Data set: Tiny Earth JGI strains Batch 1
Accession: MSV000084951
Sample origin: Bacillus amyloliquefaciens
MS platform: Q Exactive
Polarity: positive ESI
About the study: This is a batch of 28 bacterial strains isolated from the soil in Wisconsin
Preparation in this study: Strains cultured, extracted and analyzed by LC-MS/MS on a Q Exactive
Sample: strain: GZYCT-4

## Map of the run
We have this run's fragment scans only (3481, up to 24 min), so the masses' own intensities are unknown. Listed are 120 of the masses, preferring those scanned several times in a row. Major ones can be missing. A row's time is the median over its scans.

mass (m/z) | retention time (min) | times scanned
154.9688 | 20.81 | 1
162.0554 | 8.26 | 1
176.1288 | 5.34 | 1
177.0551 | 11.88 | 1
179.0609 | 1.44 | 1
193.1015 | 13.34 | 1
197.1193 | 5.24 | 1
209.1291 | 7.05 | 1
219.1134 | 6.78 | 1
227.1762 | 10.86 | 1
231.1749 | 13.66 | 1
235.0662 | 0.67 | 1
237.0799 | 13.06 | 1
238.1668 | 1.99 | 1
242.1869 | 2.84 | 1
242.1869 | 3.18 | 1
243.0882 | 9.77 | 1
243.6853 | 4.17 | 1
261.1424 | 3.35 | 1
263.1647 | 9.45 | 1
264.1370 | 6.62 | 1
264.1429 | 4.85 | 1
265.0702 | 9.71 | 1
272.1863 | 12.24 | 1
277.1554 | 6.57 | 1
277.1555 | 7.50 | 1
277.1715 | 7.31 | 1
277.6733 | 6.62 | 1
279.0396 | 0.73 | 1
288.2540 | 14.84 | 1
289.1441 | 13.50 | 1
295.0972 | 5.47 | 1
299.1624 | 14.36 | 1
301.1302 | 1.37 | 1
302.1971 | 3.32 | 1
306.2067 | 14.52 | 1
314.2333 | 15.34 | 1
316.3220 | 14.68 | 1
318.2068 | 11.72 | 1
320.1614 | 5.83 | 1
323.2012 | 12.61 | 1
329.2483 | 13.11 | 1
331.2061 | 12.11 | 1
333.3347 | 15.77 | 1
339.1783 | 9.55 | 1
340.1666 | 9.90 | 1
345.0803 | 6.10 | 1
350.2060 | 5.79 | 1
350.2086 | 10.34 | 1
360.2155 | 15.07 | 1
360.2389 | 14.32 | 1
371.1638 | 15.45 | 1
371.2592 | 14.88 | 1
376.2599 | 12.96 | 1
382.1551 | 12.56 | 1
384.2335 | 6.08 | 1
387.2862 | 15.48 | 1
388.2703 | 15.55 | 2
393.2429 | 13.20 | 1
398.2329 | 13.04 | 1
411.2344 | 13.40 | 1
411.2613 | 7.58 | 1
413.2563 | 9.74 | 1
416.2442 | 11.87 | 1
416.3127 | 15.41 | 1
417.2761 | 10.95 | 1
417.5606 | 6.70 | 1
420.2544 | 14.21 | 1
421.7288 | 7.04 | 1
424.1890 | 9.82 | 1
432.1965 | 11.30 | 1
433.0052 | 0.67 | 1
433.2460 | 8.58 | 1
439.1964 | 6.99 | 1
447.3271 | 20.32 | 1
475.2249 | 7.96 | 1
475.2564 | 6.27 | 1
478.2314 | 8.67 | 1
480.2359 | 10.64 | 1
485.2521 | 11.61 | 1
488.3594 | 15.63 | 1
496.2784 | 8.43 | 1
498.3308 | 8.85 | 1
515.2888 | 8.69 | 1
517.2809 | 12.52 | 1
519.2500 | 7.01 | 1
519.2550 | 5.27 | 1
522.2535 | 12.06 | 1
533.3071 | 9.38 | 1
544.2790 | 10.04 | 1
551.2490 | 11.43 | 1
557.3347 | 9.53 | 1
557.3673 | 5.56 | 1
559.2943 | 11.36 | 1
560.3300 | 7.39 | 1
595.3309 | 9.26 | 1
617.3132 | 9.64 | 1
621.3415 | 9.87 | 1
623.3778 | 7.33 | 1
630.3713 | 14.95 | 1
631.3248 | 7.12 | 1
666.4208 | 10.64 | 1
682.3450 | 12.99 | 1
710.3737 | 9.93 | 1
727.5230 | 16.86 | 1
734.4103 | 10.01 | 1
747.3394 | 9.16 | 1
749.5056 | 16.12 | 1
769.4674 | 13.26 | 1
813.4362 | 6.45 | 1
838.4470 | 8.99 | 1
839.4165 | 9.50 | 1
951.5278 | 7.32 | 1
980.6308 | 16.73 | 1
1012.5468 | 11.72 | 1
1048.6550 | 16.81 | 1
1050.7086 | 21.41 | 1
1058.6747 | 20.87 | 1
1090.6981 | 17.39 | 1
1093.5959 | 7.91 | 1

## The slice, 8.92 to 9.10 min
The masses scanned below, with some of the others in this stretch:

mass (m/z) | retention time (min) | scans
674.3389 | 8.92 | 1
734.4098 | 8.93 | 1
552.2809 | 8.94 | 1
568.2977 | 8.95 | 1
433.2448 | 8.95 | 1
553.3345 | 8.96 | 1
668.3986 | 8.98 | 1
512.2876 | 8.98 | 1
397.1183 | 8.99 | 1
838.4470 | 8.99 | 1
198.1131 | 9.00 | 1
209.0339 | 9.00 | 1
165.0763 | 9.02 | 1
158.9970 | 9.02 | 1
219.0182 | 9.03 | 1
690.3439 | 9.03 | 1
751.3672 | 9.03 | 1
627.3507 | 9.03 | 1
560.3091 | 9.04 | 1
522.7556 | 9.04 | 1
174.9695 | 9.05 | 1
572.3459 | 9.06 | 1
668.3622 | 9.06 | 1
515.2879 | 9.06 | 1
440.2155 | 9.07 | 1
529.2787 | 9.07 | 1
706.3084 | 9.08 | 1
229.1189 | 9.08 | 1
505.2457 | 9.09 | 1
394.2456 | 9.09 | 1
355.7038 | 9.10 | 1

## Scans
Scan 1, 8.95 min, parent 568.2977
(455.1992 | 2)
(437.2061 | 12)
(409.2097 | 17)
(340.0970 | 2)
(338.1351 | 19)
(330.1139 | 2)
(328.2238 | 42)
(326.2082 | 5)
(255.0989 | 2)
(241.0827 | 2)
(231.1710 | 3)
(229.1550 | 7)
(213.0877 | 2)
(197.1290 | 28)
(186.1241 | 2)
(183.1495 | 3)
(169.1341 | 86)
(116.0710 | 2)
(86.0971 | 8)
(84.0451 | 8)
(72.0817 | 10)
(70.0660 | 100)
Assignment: Likely formula C26H41N5O9 ([M+H]+, ion C26H42N5O9+). Class: Polypeptides.
Structure candidates for C26H41N5O9 [M+H]+, most likely first: CC(C)CC(NC(=O)C(NC(=O)C1CCCN1C(=O)C(CCC(=O)O)NC(=O)C1CCC(=O)N1)C(C)C)C(=O)O (in silico), p=12% | not listed, p=88%
Assigned peaks: 70.0660 = C4H8N+ | 72.0817 = C4H10N+ | 84.0451 = C4H6NO+ | 86.0971 = C5H12N+ | 169.1341 = C9H17N2O+ | 197.1290 = C10H17N2O2+ | 229.1550 = C11H21N2O3+ | 326.2082 = C16H28N3O4+ | 328.2238 = C16H30N3O4+ | 338.1351 = C15H20N3O6+ | 409.2097 = C19H29N4O6+ (C7H13NO3 lost)

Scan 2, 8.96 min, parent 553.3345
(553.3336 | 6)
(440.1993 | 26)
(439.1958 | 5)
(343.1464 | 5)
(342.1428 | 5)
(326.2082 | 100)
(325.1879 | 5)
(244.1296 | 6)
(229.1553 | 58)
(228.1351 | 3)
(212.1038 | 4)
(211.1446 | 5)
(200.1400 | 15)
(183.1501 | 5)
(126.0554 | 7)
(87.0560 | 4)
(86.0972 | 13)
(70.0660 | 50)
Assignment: [M+H]+ of C26H44N6O7; a weak lead is CCC(C)C(NC(=O)C(N)CC(N)=O)C(=O)N1CCCC1C(=O)N1CCCC1C(=O)NC(CC(C)C)C(=O)O or something close to it. Class: Polypeptides.
Structure candidates for C26H44N6O7 [M+H]+, most likely first: CCC(C)C(NC(=O)C(N)CC(N)=O)C(=O)N1CCCC1C(=O)N1CCCC1C(=O)NC(CC(C)C)C(=O)O, p=13% | not listed, p=87%
Assigned peaks: 70.0660 = C4H8N+ | 86.0972 = C5H12N+ | 126.0554 = C6H8NO2+ | 183.1501 = C10H19N2O+ | 200.1400 = C9H18N3O2+ | 211.1446 = C11H19N2O2+ | 229.1553 = C11H21N2O3+ | 244.1296 = C10H18N3O4+ | 325.1879 = C15H25N4O4+ | 326.2082 = C16H28N3O4+ | 342.1428 = C13H20N5O6+ | 439.1958 = C18H27N6O7+ (C8H18 lost) | 553.3336 = C26H45N6O7+ precursor

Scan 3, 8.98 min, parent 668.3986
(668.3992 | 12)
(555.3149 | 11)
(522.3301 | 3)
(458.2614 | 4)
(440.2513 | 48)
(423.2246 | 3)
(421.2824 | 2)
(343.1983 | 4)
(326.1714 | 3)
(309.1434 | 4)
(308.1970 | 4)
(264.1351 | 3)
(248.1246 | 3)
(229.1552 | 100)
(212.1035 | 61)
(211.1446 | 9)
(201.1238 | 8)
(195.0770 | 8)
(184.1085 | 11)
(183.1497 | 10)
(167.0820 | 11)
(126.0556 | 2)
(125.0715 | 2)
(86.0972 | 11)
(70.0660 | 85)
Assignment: [M+H]+ of C31H53N7O9; a weak lead is CCC(C)C(N)C(=O)N1CCCC1C(=O)N1CCCC1C(=O)NC(CC(C)C)C(=O)NC(C(=O)NC(CCC(N)=O)C(=O)O)C(C)O or something close to it. Class: Polypeptides.
Assigned peaks: 70.0660 = C4H8N+ | 86.0972 = C5H12N+ | 167.0820 = C8H11N2O2+ | 183.1497 = C10H19N2O+ | 184.1085 = C8H14N3O2+ | 195.0770 = C9H11N2O3+ | 201.1238 = C9H17N2O3+ | 211.1446 = C11H19N2O2+ | 212.1035 = C9H14N3O3+ | 229.1552 = C11H21N2O3+ | 440.2513 = C20H34N5O6+ | 458.2614 = C20H36N5O7+ | 555.3149 = C25H43N6O8+ (C6H11NO lost) | 668.3992 = C31H54N7O9+ precursor

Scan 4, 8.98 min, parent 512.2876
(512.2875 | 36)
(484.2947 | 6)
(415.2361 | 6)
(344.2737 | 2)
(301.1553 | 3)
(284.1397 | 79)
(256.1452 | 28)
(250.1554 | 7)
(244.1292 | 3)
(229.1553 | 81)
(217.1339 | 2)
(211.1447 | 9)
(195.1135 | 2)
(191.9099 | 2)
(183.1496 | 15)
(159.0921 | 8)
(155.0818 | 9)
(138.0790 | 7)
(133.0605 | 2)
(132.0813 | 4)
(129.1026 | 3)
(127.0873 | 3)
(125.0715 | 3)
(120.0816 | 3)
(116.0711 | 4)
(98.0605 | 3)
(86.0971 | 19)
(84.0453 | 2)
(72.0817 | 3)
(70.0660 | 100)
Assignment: Best ion formula, uncertain: C27H38N5O5+.
Assigned peaks: 70.0660 = C4H8N+ | 86.0971 = C5H12N+ | 155.0818 = C7H11N2O2+ | 159.0921 = C10H11N2+ | 183.1496 = C10H19N2O+ | 211.1447 = C11H19N2O2+ | 229.1553 = C11H21N2O3+ | 250.1554 = C13H20N3O2+ | 256.1452 = C15H18N3O+ | 284.1397 = C16H18N3O2+ | 415.2361 = C22H31N4O4+ (C5H7NO lost) | 484.2947 = C26H38N5O4+ (CO lost) | 512.2875 = C27H38N5O5+ precursor

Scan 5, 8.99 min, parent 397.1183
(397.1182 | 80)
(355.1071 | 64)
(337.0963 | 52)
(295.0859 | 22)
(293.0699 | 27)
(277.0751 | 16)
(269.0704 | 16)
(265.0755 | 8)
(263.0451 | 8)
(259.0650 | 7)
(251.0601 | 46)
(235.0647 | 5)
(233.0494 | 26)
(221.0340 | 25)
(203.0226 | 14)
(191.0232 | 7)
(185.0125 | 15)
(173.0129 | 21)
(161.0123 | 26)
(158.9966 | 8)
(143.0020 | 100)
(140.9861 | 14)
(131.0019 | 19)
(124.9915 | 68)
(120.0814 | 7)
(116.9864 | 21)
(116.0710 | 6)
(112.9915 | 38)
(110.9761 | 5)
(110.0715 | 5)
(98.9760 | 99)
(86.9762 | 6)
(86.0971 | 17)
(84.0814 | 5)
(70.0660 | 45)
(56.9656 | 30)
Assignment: Reads as calcium adduct ion (CaC17H25O8+).

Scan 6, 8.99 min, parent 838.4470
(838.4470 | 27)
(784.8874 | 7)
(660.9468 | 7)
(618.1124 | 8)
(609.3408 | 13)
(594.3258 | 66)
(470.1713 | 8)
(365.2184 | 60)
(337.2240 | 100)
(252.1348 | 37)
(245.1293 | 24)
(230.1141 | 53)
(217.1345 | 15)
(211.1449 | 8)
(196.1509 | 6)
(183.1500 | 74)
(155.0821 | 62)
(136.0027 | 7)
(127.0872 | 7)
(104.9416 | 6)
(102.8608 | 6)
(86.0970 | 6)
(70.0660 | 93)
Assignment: [M+H]+ of C41H59N9O10; a weak lead is CCC(C)C(NC(=O)C1CCCN1C(=O)CNC(=O)C1CCCN1C(=O)C(Cc1ccccc1)NC(=O)C1CCCN1)C(=O)N1CCCC1C(=O)NC(CC(N)=O)C(=O)O or something close to it. Class: Peptidomimetics.
Structure candidates for C41H59N9O10 [M+H]+, most likely first: CCC(C)C(NC(=O)C1CCCN1C(=O)CNC(=O)C1CCCN1C(=O)C(Cc1ccccc1)NC(=O)C1CCCN1)C(=O)N1CCCC1C(=O)NC(CC(N)=O)C(=O)O, p=42% | CC(C)CC(NC(=O)C1CCCN1C(=O)CNC(=O)C1CCCN1C(=O)C(Cc1ccccc1)NC(=O)C1CCCN1)C(=O)N1CCCC1C(=O)NC(CC(N)=O)C(=O)O (in silico), p=3% | not listed, p=55%
Assigned peaks: 70.0660 = C4H8N+ | 86.0970 = C5H12N+ | 127.0872 = C6H11N2O+ | 155.0821 = C7H11N2O2+ | 183.1500 = C10H19N2O+ | 211.1449 = C11H19N2O2+ | 217.1345 = C13H17N2O+ | 230.1141 = C9H16N3O4+ | 245.1293 = C14H17N2O2+ | 252.1348 = C12H18N3O3+ | 365.2184 = C17H33O8+ | 594.3258 = C27H44N7O8+ | 838.4470 = C41H60N9O10+ precursor

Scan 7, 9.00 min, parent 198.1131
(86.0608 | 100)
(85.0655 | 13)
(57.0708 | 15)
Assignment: The ion is C10H16NO3+.
Assigned peaks: 57.0708 = C4H9+ (C6H7NO3 lost) | 85.0655 = C5H9O+ (C5H7NO2 lost) | 86.0608 = C4H8NO+ (C6H8O2 lost)

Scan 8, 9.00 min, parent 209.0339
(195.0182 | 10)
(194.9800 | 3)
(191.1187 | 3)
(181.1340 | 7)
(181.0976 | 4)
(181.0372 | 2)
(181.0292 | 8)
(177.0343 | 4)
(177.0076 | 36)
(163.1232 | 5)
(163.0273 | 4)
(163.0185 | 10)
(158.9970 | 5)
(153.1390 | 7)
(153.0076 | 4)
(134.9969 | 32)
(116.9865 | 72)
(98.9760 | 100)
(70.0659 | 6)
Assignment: Reads as calcium adduct ion (CaC5H13O6+).

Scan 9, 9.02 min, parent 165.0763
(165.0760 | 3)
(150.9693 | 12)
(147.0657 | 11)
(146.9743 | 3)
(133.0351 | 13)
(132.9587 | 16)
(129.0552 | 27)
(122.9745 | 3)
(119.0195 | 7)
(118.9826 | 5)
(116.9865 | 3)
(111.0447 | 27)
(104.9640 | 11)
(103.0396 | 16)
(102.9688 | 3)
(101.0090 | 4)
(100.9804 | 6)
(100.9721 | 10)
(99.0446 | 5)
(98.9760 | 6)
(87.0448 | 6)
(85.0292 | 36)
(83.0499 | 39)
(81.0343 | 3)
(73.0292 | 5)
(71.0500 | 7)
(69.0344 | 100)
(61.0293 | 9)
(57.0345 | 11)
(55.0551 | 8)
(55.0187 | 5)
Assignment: The ion is C6H13O5+. Class: Organooxygen compounds.
Assigned peaks: 55.0187 = C3H3O+ | 55.0551 = C4H7+ (C2H6O5 lost) | 57.0345 = C3H5O+ (C3H8O4 lost) | 61.0293 = C2H5O2+ (C4H8O3 lost) | 69.0344 = C4H5O+ | 71.0500 = C4H7O+ (C2H6O4 lost) | 73.0292 = C3H5O2+ (C3H8O3 lost) | 83.0499 = C5H7O+ | 85.0292 = C4H5O2+ | 87.0448 = C4H7O2+ (C2H6O3 lost) | 99.0446 = C5H7O2+ | 103.0396 = C4H7O3+ (C2H6O2 lost) | 111.0447 = C6H7O2+ (3 H2O lost) | 129.0552 = C6H9O3+ (2 H2O lost) | 147.0657 = C6H11O4+ (H2O lost) | 165.0760 = C6H13O5+ precursor

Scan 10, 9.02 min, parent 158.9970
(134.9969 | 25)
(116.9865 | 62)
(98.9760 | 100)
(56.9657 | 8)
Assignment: Reads as inorganic or metal-containing ion.

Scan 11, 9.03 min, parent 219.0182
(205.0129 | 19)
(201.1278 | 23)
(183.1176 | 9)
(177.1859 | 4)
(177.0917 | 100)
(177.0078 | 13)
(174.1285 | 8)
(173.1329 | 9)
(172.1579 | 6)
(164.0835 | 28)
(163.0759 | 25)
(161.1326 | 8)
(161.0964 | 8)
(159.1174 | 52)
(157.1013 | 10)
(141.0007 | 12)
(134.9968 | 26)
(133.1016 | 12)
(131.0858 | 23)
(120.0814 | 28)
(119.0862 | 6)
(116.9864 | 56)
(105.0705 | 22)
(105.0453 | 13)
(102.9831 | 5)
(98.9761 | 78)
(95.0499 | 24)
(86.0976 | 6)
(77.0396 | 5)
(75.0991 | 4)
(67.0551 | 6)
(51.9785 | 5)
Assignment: Losses from the precursor: C2H2O to 177.0078. Small ions: 105.0453 C6H5N2+. Formula: undetermined. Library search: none.

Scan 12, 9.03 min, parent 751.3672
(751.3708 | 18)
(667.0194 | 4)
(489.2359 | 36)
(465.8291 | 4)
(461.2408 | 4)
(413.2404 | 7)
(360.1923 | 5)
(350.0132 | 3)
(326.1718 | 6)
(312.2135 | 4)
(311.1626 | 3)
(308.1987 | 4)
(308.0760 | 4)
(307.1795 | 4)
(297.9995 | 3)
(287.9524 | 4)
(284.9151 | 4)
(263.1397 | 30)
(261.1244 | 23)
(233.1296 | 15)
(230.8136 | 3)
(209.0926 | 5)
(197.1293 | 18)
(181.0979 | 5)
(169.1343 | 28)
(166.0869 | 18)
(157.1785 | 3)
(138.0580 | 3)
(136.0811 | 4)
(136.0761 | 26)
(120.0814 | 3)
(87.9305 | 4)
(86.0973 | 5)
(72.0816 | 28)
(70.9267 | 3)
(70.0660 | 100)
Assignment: [M+H]+ of C38H50N6O10; a weak lead is CC(C)C(NC(=O)C1CCCN1C(=O)C(N)Cc1ccc(O)cc1)C(=O)NC(CCC(=O)O)C(=O)N1CCCC1C(=O)NC(Cc1ccccc1)C(=O)O or something close to it. Class: Carboxylic acids and derivatives.
Assigned peaks: 70.0660 = C4H8N+ | 72.0816 = C4H10N+ | 86.0973 = C5H12N+ | 136.0761 = C8H10NO+ | 166.0869 = C9H12NO2+ | 169.1343 = C9H17N2O+ | 181.0979 = C9H13N2O2+ | 197.1293 = C10H17N2O2+ | 209.0926 = C10H13N2O3+ | 233.1296 = C13H17N2O2+ | 261.1244 = C14H17N2O3+ | 263.1397 = C14H19N2O3+ | 308.1987 = C16H26N3O3+ | 326.1718 = C15H24N3O5+ | 360.1923 = C19H26N3O4+ | 489.2359 = C24H33N4O7+ | 751.3708 = C38H51N6O10+ precursor

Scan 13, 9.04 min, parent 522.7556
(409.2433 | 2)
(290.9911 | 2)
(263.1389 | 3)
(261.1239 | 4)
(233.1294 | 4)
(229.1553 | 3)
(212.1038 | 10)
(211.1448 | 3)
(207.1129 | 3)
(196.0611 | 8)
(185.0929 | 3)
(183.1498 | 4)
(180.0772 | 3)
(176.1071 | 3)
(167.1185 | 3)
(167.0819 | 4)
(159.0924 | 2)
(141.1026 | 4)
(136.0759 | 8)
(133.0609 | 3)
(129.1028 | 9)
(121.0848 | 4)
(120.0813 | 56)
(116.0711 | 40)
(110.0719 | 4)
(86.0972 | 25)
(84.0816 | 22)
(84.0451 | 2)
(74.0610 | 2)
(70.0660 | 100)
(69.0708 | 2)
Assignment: Small ions: 136.0759 C8H10NO+, 129.1028 C6H13N2O+, 120.0813 C8H10N+, 116.0711 C5H10NO2+, 86.0972 C5H12N+, 84.0816 C5H10N+. Formula: undetermined. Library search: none.

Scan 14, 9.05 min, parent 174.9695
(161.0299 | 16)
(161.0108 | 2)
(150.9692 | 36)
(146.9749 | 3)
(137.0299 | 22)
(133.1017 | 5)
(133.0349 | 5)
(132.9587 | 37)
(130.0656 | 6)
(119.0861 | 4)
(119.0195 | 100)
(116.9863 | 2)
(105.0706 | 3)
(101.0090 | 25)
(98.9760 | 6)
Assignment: Reads as iron adduct ion (FeC4H7O4+).

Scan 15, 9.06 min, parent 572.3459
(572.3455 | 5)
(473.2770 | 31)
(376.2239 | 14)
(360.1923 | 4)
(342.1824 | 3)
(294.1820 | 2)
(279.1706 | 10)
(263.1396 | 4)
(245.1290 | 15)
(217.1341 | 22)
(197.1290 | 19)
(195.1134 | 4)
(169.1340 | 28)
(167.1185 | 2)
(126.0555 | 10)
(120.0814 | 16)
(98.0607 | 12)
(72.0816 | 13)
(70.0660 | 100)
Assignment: [M+H]+ of C30H45N5O6; a weak lead is CC(C)CC(NC(=O)C(Cc1ccccc1)NC(=O)C1CCCN1C(=O)C1CCCN1C(=O)C(N)C(C)C)C(=O)O or something close to it. Class: Polypeptides.
Assigned peaks: 70.0660 = C4H8N+ | 72.0816 = C4H10N+ | 98.0607 = C5H8NO+ | 120.0814 = C8H10N+ | 126.0555 = C6H8NO2+ | 169.1340 = C9H17N2O+ | 197.1290 = C10H17N2O2+ | 217.1341 = C13H17N2O+ | 245.1290 = C14H17N2O2+ | 279.1706 = C15H23N2O3+ | 360.1923 = C19H26N3O4+ | 376.2239 = C20H30N3O4+ (C10H16N2O2 lost) | 473.2770 = C25H37N4O5+ (C5H9NO lost) | 572.3455 = C30H46N5O6+ precursor

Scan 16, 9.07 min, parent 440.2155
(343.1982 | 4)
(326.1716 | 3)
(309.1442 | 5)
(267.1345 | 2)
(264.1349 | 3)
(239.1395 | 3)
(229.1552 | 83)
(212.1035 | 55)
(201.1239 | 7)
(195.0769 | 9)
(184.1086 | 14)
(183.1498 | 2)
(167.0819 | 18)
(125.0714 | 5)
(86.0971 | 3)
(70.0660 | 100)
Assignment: Small ions: 167.0819 C8H11N2O2+, 125.0714 C6H9N2O+. Formula: undetermined. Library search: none.

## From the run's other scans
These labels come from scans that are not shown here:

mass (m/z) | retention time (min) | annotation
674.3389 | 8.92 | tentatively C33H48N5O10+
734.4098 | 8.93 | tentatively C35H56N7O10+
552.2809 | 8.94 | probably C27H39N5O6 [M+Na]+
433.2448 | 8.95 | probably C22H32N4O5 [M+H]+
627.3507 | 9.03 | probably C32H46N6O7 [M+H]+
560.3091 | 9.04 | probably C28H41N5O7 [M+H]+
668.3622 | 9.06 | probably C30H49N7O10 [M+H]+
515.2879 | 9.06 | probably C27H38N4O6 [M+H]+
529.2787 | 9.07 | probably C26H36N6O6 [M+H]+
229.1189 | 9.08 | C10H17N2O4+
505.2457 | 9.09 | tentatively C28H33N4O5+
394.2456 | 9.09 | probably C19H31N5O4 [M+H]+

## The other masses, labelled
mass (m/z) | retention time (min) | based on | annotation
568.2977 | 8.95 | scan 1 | probably C26H41N5O9 [M+H]+
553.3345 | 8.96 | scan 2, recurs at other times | tentatively CCC(C)C(NC(=O)C(N)CC(N)=O)C(=O)N1CCCC1C(=O)N1CCCC1C(=O)NC(CC(C)C)C(=O)O or an isomer, C26H44N6O7 [M+H]+ (perhaps background, or a peak's tail)
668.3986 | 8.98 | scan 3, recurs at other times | tentatively CCC(C)C(N)C(=O)N1CCCC1C(=O)N1CCCC1C(=O)NC(CC(C)C)C(=O)NC(C(=O)NC(CCC(N)=O)C(=O)O)C(C)O or an isomer, C31H53N7O9 [M+H]+ (perhaps background, or a peak's tail)
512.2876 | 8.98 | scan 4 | tentatively C27H38N5O5+
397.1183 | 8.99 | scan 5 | probably a calcium adduct ion
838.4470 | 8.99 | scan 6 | tentatively CCC(C)C(NC(=O)C1CCCN1C(=O)CNC(=O)C1CCCN1C(=O)C(Cc1ccccc1)NC(=O)C1CCCN1)C(=O)N1CCCC1C(=O)NC(CC(N)=O)C(=O)O or an isomer, C41H59N9O10 [M+H]+
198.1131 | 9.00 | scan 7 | C10H16NO3+
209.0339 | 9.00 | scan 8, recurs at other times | probably a calcium adduct ion (perhaps background, or a peak's tail)
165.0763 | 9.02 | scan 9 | C6H13O5+
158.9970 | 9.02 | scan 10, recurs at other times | probably an inorganic or metal-containing ion (perhaps background, or a peak's tail)
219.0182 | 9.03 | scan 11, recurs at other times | unassigned (perhaps background, or a peak's tail)
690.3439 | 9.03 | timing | probably [M+Na]+ of the molecule that gives 668.3622 (C30H49N7O10)
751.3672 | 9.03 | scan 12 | tentatively CC(C)C(NC(=O)C1CCCN1C(=O)C(N)Cc1ccc(O)cc1)C(=O)NC(CCC(=O)O)C(=O)N1CCCC1C(=O)NC(Cc1ccccc1)C(=O)O or an isomer, C38H50N6O10 [M+H]+
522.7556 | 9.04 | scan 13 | unassigned
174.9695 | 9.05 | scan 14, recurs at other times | probably an iron adduct ion (perhaps background, or a peak's tail)
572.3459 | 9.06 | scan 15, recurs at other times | tentatively CC(C)CC(NC(=O)C(Cc1ccccc1)NC(=O)C1CCCN1C(=O)C1CCCN1C(=O)C(N)C(C)C)C(=O)O or an isomer, C30H45N5O6 [M+H]+ (perhaps background, or a peak's tail)
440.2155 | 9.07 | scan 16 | unassigned
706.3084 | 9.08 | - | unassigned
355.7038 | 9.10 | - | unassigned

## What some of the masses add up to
- At 9.06 min, 2 masses probably come from one molecule, C30H49N7O10: 668.3622 [M+H]+ and 690.3439 [M+Na]+.